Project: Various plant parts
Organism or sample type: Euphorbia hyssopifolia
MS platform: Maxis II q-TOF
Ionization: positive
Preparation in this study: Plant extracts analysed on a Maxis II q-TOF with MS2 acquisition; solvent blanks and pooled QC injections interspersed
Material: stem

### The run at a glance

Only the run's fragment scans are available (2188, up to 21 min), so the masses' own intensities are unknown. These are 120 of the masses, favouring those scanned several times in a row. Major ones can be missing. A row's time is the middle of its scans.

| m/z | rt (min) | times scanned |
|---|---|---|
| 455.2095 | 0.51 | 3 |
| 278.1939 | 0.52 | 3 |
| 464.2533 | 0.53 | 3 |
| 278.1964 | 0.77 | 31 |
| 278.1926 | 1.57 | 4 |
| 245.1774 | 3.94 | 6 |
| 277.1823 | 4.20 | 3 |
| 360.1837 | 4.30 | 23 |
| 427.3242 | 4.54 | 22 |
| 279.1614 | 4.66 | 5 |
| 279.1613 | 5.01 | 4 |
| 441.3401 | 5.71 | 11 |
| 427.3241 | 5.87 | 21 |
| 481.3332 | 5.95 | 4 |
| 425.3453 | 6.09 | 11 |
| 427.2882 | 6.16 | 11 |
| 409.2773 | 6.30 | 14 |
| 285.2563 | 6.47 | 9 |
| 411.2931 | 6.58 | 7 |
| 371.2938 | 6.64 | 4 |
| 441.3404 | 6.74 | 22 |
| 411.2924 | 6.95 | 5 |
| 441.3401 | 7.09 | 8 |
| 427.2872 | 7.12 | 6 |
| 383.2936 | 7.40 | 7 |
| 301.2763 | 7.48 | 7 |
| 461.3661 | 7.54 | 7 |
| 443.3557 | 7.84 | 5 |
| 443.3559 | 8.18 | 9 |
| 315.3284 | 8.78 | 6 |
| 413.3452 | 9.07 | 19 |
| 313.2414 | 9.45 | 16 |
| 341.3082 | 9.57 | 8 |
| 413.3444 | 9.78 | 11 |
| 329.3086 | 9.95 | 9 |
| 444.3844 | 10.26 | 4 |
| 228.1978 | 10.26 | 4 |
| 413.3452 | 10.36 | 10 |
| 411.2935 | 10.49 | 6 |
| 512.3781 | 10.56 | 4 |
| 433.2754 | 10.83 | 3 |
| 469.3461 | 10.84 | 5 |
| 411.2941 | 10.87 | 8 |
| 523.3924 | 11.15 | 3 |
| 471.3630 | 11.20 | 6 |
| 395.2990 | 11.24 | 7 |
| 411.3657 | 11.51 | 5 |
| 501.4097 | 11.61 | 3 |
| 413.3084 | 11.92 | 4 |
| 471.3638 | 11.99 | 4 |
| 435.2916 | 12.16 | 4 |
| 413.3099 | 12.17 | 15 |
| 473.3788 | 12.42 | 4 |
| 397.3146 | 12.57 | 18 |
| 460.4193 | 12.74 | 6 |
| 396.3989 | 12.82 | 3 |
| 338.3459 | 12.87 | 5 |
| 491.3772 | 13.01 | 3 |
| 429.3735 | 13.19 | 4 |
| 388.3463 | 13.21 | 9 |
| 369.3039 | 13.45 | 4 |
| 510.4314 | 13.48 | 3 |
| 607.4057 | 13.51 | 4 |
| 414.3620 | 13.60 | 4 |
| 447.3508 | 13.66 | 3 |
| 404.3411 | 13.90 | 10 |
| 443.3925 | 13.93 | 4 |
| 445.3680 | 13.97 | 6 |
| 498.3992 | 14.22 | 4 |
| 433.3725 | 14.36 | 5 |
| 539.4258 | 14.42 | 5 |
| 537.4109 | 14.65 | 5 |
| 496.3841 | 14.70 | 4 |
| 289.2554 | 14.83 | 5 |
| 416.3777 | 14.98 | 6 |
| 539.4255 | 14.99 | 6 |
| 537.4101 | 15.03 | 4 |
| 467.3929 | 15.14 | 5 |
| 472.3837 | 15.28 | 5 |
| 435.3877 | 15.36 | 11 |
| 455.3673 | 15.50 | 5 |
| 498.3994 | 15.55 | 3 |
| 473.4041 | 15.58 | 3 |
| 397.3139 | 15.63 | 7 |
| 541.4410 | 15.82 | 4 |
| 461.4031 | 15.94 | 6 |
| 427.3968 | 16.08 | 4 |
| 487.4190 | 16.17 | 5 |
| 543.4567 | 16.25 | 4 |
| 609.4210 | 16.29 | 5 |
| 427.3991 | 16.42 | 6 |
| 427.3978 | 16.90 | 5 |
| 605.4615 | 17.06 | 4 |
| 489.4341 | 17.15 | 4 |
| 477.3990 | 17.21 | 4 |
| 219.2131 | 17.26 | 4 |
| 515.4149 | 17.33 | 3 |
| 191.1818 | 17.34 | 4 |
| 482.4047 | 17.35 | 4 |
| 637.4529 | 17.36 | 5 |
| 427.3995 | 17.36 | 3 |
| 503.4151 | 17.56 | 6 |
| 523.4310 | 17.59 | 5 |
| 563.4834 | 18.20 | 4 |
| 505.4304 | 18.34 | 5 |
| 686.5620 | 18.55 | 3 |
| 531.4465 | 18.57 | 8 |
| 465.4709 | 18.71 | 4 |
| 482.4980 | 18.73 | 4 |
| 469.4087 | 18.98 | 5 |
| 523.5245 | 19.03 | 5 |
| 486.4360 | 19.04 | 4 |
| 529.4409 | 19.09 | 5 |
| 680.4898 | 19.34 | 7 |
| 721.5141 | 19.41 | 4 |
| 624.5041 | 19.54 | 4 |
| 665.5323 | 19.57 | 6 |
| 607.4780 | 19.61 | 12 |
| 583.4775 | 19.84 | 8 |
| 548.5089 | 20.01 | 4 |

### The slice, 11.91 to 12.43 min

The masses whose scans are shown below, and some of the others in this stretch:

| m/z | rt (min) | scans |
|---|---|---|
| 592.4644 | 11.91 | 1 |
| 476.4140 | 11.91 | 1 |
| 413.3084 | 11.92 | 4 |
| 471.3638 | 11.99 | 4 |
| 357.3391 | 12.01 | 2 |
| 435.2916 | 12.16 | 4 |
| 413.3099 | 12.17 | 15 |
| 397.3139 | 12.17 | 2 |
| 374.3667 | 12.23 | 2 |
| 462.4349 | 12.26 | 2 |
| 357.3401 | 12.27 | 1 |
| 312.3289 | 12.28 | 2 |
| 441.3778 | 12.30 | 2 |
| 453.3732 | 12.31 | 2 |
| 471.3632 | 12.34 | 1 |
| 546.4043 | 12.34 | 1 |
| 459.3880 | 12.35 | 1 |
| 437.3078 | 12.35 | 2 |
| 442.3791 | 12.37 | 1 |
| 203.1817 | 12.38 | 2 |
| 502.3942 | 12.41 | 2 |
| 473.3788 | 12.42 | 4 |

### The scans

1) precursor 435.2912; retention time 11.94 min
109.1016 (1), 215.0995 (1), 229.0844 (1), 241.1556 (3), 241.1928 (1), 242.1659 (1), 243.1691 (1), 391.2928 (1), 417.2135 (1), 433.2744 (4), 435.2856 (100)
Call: Tentative composition C27H40NaO3+. Another ion of the same compound would help confirm this. Confidence 0.82.
Peak assignments: 435.2856: C27H40NaO3+ (precursor) | 391.2928: C26H40NaO+ (loss of CO2) | 243.1691: C15H24NaO+ (loss of C12H16O2) | 241.1556: C15H22NaO+ (loss of C12H18O2) | 109.1016: C8H13+

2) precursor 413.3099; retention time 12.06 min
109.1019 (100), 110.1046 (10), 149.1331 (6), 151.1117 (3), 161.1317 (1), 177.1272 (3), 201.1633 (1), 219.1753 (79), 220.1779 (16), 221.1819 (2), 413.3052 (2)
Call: Tentative composition C27H41O3+. Confidence 0.85.
Chance of each structure for C27H40O3 [M+H]+: CCCCC=CC(C)=CC=CC(=O)OC1CCC2CC(=O)C(=C(C)C)CC2(C)C1C (in silico), p=8% | CC=CCCC=CCCC=CC(=O)OC(=O)C=C(C)CCC=C(C)CCC=C(C)C, p=6% | something else, p=86%
Peak assignments: 413.3052: C27H41O3+ (precursor) | 219.1753: C15H23O+ (loss of C12H18O2) | 109.1019: C8H13+

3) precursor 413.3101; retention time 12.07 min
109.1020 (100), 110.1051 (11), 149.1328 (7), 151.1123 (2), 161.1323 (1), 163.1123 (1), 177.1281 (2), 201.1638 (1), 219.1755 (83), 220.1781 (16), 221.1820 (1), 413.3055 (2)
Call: Tentative composition C27H41O3+. Confidence 0.85.
Chance of each structure for C27H40O3 [M+H]+: CCCCC=CC(C)=CC=CC(=O)OC1CCC2CC(=O)C(=C(C)C)CC2(C)C1C (in silico), p=8% | CC=CCCC=CCCC=CC(=O)OC(=O)C=C(C)CCC=C(C)CCC=C(C)C, p=6% | something else, p=86%
Peak assignments: 413.3055: C27H41O3+ (precursor) | 219.1755: C15H23O+ (loss of C12H18O2) | 109.1020: C8H13+

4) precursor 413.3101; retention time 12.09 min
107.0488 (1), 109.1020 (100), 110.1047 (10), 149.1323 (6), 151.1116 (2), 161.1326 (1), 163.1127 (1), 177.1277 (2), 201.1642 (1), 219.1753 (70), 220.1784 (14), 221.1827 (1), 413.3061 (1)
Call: Tentative composition C27H41O3+. Confidence 0.85.
Chance of each structure for C27H40O3 [M+H]+: CCCCC=CC(C)=CC=CC(=O)OC1CCC2CC(=O)C(=C(C)C)CC2(C)C1C (in silico), p=8% | CC=CCCC=CCCC=CC(=O)OC(=O)C=C(C)CCC=C(C)CCC=C(C)C, p=6% | something else, p=86%
Peak assignments: 413.3061: C27H41O3+ (precursor) | 219.1753: C15H23O+ (loss of C12H18O2) | 109.1020: C8H13+

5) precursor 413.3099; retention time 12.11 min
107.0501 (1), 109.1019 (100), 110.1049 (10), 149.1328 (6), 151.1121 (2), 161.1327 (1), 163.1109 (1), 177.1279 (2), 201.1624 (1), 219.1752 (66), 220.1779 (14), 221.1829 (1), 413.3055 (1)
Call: Tentative composition C27H41O3+. Confidence 0.85.
Chance of each structure for C27H40O3 [M+H]+: CCCCC=CC(C)=CC=CC(=O)OC1CCC2CC(=O)C(=C(C)C)CC2(C)C1C (in silico), p=8% | CC=CCCC=CCCC=CC(=O)OC(=O)C=C(C)CCC=C(C)CCC=C(C)C, p=6% | something else, p=86%
Peak assignments: 413.3055: C27H41O3+ (precursor) | 219.1752: C15H23O+ (loss of C12H18O2) | 109.1019: C8H13+

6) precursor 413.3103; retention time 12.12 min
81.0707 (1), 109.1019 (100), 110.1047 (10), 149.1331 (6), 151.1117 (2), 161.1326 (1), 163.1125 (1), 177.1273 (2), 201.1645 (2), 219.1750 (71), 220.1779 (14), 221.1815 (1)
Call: Tentative composition C27H41O3+. Confidence 0.85.
Chance of each structure for C27H40O3 [M+H]+: CCCCC=CC(C)=CC=CC(=O)OC1CCC2CC(=O)C(=C(C)C)CC2(C)C1C (in silico), p=8% | CC=CCCC=CCCC=CC(=O)OC(=O)C=C(C)CCC=C(C)CCC=C(C)C, p=6% | something else, p=86%
Peak assignments: 219.1750: C15H23O+ (loss of C12H18O2) | 109.1019: C8H13+

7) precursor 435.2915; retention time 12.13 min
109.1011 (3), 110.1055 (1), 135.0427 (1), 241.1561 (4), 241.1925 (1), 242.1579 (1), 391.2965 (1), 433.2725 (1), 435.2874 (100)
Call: Tentative composition C27H40NaO3+. Another ion of the same compound would help confirm this. Confidence 0.82.
Peak assignments: 435.2874: C27H40NaO3+ (precursor) | 391.2965: C26H40NaO+ (loss of CO2) | 109.1011: C8H13+

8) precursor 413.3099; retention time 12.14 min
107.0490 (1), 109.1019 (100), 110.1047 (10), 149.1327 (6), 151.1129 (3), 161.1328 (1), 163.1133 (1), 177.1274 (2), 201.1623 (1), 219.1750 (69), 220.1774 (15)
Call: Tentative composition C27H41O3+. Confidence 0.85.
Chance of each structure for C27H40O3 [M+H]+: CCCCC=CC(C)=CC=CC(=O)OC1CCC2CC(=O)C(=C(C)C)CC2(C)C1C (in silico), p=8% | CC=CCCC=CCCC=CC(=O)OC(=O)C=C(C)CCC=C(C)CCC=C(C)C, p=6% | something else, p=86%
Peak assignments: 219.1750: C15H23O+ (loss of C12H18O2) | 109.1019: C8H13+

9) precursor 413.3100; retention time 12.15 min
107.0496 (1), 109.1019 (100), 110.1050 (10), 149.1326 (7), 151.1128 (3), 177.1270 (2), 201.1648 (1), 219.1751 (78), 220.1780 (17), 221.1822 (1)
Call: Tentative composition C27H41O3+. Confidence 0.85.
Chance of each structure for C27H40O3 [M+H]+: CCCCC=CC(C)=CC=CC(=O)OC1CCC2CC(=O)C(=C(C)C)CC2(C)C1C (in silico), p=8% | CC=CCCC=CCCC=CC(=O)OC(=O)C=C(C)CCC=C(C)CCC=C(C)C, p=6% | something else, p=86%
Peak assignments: 219.1751: C15H23O+ (loss of C12H18O2) | 109.1019: C8H13+

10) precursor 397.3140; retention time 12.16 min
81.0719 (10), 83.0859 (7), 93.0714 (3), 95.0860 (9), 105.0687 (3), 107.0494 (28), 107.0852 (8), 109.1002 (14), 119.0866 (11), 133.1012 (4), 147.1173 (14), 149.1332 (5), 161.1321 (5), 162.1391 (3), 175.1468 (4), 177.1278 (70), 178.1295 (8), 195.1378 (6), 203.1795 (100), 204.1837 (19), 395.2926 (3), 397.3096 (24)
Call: Low-mass fragments fit 83.0859 C6H11+.

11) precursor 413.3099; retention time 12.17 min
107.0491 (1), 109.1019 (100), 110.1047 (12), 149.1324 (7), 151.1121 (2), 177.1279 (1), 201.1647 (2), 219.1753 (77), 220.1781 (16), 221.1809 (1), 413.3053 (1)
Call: Tentative composition C27H41O3+. Confidence 0.85.
Chance of each structure for C27H40O3 [M+H]+: CCCCC=CC(C)=CC=CC(=O)OC1CCC2CC(=O)C(=C(C)C)CC2(C)C1C (in silico), p=8% | CC=CCCC=CCCC=CC(=O)OC(=O)C=C(C)CCC=C(C)CCC=C(C)C, p=6% | something else, p=86%
Peak assignments: 413.3053: C27H41O3+ (precursor) | 219.1753: C15H23O+ (loss of C12H18O2) | 109.1019: C8H13+

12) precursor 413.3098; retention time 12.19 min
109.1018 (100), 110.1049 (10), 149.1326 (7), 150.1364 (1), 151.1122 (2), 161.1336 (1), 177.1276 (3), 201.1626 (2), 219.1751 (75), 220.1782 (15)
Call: Tentative composition C27H41O3+. Confidence 0.85.
Chance of each structure for C27H40O3 [M+H]+: CCCCC=CC(C)=CC=CC(=O)OC1CCC2CC(=O)C(=C(C)C)CC2(C)C1C (in silico), p=8% | CC=CCCC=CCCC=CC(=O)OC(=O)C=C(C)CCC=C(C)CCC=C(C)C, p=6% | something else, p=86%
Peak assignments: 219.1751: C15H23O+ (loss of C12H18O2) | 109.1018: C8H13+

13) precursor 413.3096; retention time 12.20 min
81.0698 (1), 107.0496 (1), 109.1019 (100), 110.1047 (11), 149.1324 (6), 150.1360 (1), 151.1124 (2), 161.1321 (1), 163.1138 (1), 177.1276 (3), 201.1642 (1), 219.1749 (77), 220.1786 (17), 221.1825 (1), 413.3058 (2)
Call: Tentative composition C27H41O3+. Confidence 0.85.
Chance of each structure for C27H40O3 [M+H]+: CCCCC=CC(C)=CC=CC(=O)OC1CCC2CC(=O)C(=C(C)C)CC2(C)C1C (in silico), p=8% | CC=CCCC=CCCC=CC(=O)OC(=O)C=C(C)CCC=C(C)CCC=C(C)C, p=6% | something else, p=86%
Peak assignments: 413.3058: C27H41O3+ (precursor) | 219.1749: C15H23O+ (loss of C12H18O2) | 109.1019: C8H13+

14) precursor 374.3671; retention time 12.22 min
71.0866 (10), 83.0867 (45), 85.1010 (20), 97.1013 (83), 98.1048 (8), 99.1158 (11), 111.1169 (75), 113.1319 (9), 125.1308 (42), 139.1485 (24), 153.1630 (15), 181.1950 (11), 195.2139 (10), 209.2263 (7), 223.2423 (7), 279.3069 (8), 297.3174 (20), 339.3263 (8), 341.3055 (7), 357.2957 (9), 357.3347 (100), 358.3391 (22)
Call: C22H48NO3+; most likely C22H44O3 as [M+NH4]+. No structure assigned. Confidence 0.99.
Peak assignments: 357.3347: C22H45O3+ (loss of NH3) | 339.3263: C22H43O2+ (loss of H2O + NH3) | 297.3174: C20H41O+ (loss of C2H7NO2) | 279.3069: C20H39+ | 181.1950: C13H25+ | 153.1630: C11H21+ | 139.1485: C10H19+ | 125.1308: C9H17+ | 113.1319: C8H17+ | 111.1169: C8H15+ | 99.1158: C7H15+ | 97.1013: C7H13+ | 85.1010: C6H13+ | 83.0867: C6H11+ | 71.0866: C5H11+

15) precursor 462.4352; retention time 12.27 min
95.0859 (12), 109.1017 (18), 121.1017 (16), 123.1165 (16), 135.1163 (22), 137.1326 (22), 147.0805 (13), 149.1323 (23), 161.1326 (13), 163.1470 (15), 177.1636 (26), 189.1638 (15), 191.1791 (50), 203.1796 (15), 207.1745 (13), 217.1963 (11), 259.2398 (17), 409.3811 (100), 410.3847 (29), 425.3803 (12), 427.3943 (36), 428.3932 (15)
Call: C30H56NO2+; most likely C30H52O2 as [M+NH4]+. No structure assigned. Confidence 0.95.
Peak assignments: 428.3932: C29H50NO+ | 427.3943: C30H51O+ (loss of H2O + NH3) | 409.3811: C30H49+ (loss of 2 H2O + NH3) | 259.2398: C19H31+ | 217.1963: C16H25+ | 207.1745: C14H23O+ | 203.1796: C15H23+ | 191.1791: C14H23+ | 189.1638: C14H21+ | 177.1636: C13H21+ | 163.1470: C12H19+ | 161.1326: C12H17+ | 147.0805: C10H11O+ | 137.1326: C10H17+ | 135.1163: C10H15+ | 109.1017: C8H13+ | 95.0859: C7H11+

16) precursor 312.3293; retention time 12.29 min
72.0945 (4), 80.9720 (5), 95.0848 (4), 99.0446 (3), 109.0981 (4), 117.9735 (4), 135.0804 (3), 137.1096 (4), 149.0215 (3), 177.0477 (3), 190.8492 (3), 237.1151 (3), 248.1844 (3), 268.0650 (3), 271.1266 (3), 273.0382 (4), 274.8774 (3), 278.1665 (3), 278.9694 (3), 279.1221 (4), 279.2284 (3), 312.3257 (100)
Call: Tentative composition C20H42NO+. This scan alone may not settle the call.

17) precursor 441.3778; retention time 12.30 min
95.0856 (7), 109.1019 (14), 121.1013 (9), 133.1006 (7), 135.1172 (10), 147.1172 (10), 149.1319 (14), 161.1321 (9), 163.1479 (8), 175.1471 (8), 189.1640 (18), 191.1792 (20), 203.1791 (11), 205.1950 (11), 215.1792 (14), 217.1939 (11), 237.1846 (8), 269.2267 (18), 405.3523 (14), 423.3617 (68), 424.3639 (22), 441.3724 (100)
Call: The ion is C30H49O2+. Confidence 1.00.
Peak assignments: 441.3724: C30H49O2+ (precursor) | 423.3617: C30H47O+ (loss of H2O) | 405.3523: C30H45+ (loss of 2 H2O) | 269.2267: C20H29+ (loss of C10H20O2) | 237.1846: C15H25O2+ | 217.1939: C16H25+ | 215.1792: C16H23+ | 205.1950: C15H25+ | 203.1791: C15H23+ | 191.1792: C14H23+ | 189.1640: C14H21+ | 175.1471: C13H19+ | 163.1479: C12H19+ | 161.1321: C12H17+ | 135.1172: C10H15+ | 133.1006: C10H13+ | 109.1019: C8H13+ | 95.0856: C7H11+

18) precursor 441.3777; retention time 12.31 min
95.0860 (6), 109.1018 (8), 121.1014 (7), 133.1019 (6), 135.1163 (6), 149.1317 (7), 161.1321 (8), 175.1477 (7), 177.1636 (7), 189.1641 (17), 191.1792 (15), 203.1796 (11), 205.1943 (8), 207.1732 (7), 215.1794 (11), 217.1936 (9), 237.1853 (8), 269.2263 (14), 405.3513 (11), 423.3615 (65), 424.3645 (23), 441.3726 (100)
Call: The ion is C30H49O2+. Confidence 1.00.
Peak assignments: 441.3726: C30H49O2+ (precursor) | 423.3615: C30H47O+ (loss of H2O) | 405.3513: C30H45+ (loss of 2 H2O) | 269.2263: C20H29+ (loss of C10H20O2) | 237.1853: C15H25O2+ | 217.1936: C16H25+ | 215.1794: C16H23+ | 207.1732: C14H23O+ | 205.1943: C15H25+ | 203.1796: C15H23+ | 191.1792: C14H23+ | 189.1641: C14H21+ | 177.1636: C13H21+ | 175.1477: C13H19+ | 161.1321: C12H17+ | 135.1163: C10H15+ | 133.1019: C10H13+ | 109.1018: C8H13+ | 95.0860: C7H11+

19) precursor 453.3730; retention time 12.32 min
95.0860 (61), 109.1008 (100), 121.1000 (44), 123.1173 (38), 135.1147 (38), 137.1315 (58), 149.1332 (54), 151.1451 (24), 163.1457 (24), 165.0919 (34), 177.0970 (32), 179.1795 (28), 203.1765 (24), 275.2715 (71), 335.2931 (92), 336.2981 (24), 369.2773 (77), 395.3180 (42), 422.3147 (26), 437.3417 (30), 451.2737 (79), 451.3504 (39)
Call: Tentative composition C31H49O2+. Confidence 0.57.
Peak assignments: 437.3417: C30H45O2+ (loss of CH4) | 369.2773: C25H37O2+ (loss of C6H12) | 335.2931: C22H39O2+ (loss of C9H10) | 275.2715: C20H35+ (loss of C11H14O2) | 179.1795: C13H23+ | 165.0919: C10H13O2+ | 137.1315: C10H17+ | 109.1008: C8H13+ | 95.0860: C7H11+

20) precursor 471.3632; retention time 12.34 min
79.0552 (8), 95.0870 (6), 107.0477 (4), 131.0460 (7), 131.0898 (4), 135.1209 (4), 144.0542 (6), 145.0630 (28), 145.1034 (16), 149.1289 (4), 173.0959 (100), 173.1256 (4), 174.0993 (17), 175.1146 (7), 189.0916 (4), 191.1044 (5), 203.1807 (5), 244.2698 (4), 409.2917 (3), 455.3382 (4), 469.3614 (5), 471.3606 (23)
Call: Low-mass fragments fit 95.0870 C7H11+, 79.0552 C6H7+.

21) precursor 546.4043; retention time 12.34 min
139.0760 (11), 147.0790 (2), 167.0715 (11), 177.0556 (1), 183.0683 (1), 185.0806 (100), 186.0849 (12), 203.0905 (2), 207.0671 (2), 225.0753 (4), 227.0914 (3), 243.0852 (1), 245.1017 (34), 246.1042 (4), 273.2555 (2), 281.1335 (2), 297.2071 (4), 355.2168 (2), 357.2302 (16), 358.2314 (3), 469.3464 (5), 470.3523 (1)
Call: C29H56NO8+; most likely C29H52O8 as [M+NH4]+. No structure assigned. Confidence 0.71.
Peak assignments: 357.2302: C19H33O6+ (loss of C10H23NO2) | 245.1017: C11H17O6+ | 185.0806: C9H13O4+ | 167.0715: C9H11O3+ | 139.0760: C8H11O2+

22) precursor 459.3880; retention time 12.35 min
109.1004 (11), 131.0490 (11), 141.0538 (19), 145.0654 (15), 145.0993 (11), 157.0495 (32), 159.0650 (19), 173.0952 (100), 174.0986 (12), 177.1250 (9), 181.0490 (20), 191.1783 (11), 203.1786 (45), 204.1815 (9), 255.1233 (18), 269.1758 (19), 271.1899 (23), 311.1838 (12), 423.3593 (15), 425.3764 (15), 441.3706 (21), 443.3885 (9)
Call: C30H51O3+; most likely C30H50O3 as [M+H]+. No structure assigned. Confidence 0.76.
Chance of each structure for C30H50O3 [M+H]+: soyasapogenol B, CC1(C)CC(O)C2(C)CCC3(C)C(=CCC4C5(C)CCC(O)C(C)(CO)C5CCC43C)C2C1, p=10% | something else, p=90%
Peak assignments: 441.3706: C30H49O2+ (loss of H2O) | 423.3593: C30H47O+ (loss of 2 H2O) | 203.1786: C15H23+ | 191.1783: C14H23+ | 173.0952: C12H13O+ | 145.0654: C10H9O+ | 141.0538: C7H9O3+ | 131.0490: C9H7O+ | 109.1004: C8H13+

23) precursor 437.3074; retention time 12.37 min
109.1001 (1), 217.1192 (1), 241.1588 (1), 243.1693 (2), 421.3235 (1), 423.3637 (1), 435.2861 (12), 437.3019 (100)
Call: C27H42NaO3+; most likely C27H42O3 as [M+Na]+. No structure assigned.

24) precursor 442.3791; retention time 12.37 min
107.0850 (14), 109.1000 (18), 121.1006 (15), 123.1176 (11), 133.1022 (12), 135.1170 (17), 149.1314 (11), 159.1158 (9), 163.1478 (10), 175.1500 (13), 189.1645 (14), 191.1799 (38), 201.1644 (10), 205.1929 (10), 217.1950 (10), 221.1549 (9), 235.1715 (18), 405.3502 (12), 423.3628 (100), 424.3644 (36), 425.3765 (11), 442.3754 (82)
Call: Candidate ion formulas, none certain: C28H48N3O+ 0.22.

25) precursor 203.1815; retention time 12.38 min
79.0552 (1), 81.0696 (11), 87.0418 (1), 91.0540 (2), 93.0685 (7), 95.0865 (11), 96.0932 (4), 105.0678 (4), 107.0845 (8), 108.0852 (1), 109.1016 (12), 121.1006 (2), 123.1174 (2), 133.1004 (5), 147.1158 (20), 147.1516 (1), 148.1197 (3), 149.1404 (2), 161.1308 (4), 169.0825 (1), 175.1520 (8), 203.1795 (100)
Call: The ion is C15H23+. May be an in-source fragment. Confidence 1.00.
Peak assignments: 203.1795: C15H23+ (precursor) | 161.1308: C12H17+ (loss of C3H6) | 133.1004: C10H13+ (loss of C5H10) | 109.1016: C8H13+ (loss of C7H10) | 107.0845: C8H11+ (loss of C7H12) | 95.0865: C7H11+ (loss of C8H12) | 93.0685: C7H9+ (loss of C8H14) | 91.0540: C7H7+ (loss of C8H16) | 81.0696: C6H9+ (loss of C9H14) | 79.0552: C6H7+ (loss of C9H16)

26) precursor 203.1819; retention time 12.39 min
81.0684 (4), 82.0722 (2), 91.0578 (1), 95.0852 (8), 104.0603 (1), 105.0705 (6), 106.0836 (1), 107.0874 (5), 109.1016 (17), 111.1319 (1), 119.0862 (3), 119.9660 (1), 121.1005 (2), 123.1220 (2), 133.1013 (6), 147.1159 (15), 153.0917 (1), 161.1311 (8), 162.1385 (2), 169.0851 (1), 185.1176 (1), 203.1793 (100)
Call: The ion is C15H23+. Confidence 1.00.
Peak assignments: 203.1793: C15H23+ (precursor) | 161.1311: C12H17+ (loss of C3H6) | 133.1013: C10H13+ (loss of C5H10) | 119.0862: C9H11+ (loss of C6H12) | 109.1016: C8H13+ (loss of C7H10) | 107.0874: C8H11+ (loss of C7H12) | 105.0705: C8H9+ (loss of C7H14) | 95.0852: C7H11+ (loss of C8H12) | 81.0684: C6H9+ (loss of C9H14)

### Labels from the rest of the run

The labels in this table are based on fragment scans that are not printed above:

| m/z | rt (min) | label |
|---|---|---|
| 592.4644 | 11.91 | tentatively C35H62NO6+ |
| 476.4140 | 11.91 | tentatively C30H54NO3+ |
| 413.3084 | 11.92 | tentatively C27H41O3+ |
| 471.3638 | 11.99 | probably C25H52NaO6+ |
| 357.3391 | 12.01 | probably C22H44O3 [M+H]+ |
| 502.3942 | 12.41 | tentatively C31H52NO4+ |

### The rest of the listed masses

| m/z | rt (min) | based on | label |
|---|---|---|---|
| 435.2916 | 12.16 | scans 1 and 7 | tentatively C27H40NaO3+ |
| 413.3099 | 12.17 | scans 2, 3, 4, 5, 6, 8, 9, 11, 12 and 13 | tentatively C27H41O3+ |
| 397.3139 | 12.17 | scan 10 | unknown |
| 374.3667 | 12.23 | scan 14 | probably C22H44O3 [M+NH4]+ |
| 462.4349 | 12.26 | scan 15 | probably C30H52O2 [M+NH4]+ |
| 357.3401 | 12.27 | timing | probably [M+H]+ of the molecule that gives 374.3667 (C22H44O3) |
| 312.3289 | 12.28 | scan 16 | tentatively C20H42NO+ |
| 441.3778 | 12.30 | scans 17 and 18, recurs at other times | C30H49O2+ (perhaps background, or a peak's tail) |
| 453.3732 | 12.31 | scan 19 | tentatively C31H49O2+ |
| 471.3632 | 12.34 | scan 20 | unknown |
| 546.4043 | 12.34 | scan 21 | probably C29H52O8 [M+NH4]+ |
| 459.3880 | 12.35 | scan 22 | probably C30H50O3 [M+H]+ |
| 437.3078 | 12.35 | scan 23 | probably C27H42O3 [M+Na]+ |
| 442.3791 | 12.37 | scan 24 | unknown |
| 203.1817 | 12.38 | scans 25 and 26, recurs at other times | C15H23+ (perhaps background, or a peak's tail) |
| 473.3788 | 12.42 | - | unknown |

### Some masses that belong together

- At 12.23 min, 2 masses probably come from one molecule, C22H44O3: 374.3667 [M+NH4]+ and 357.3401 [M+H]+.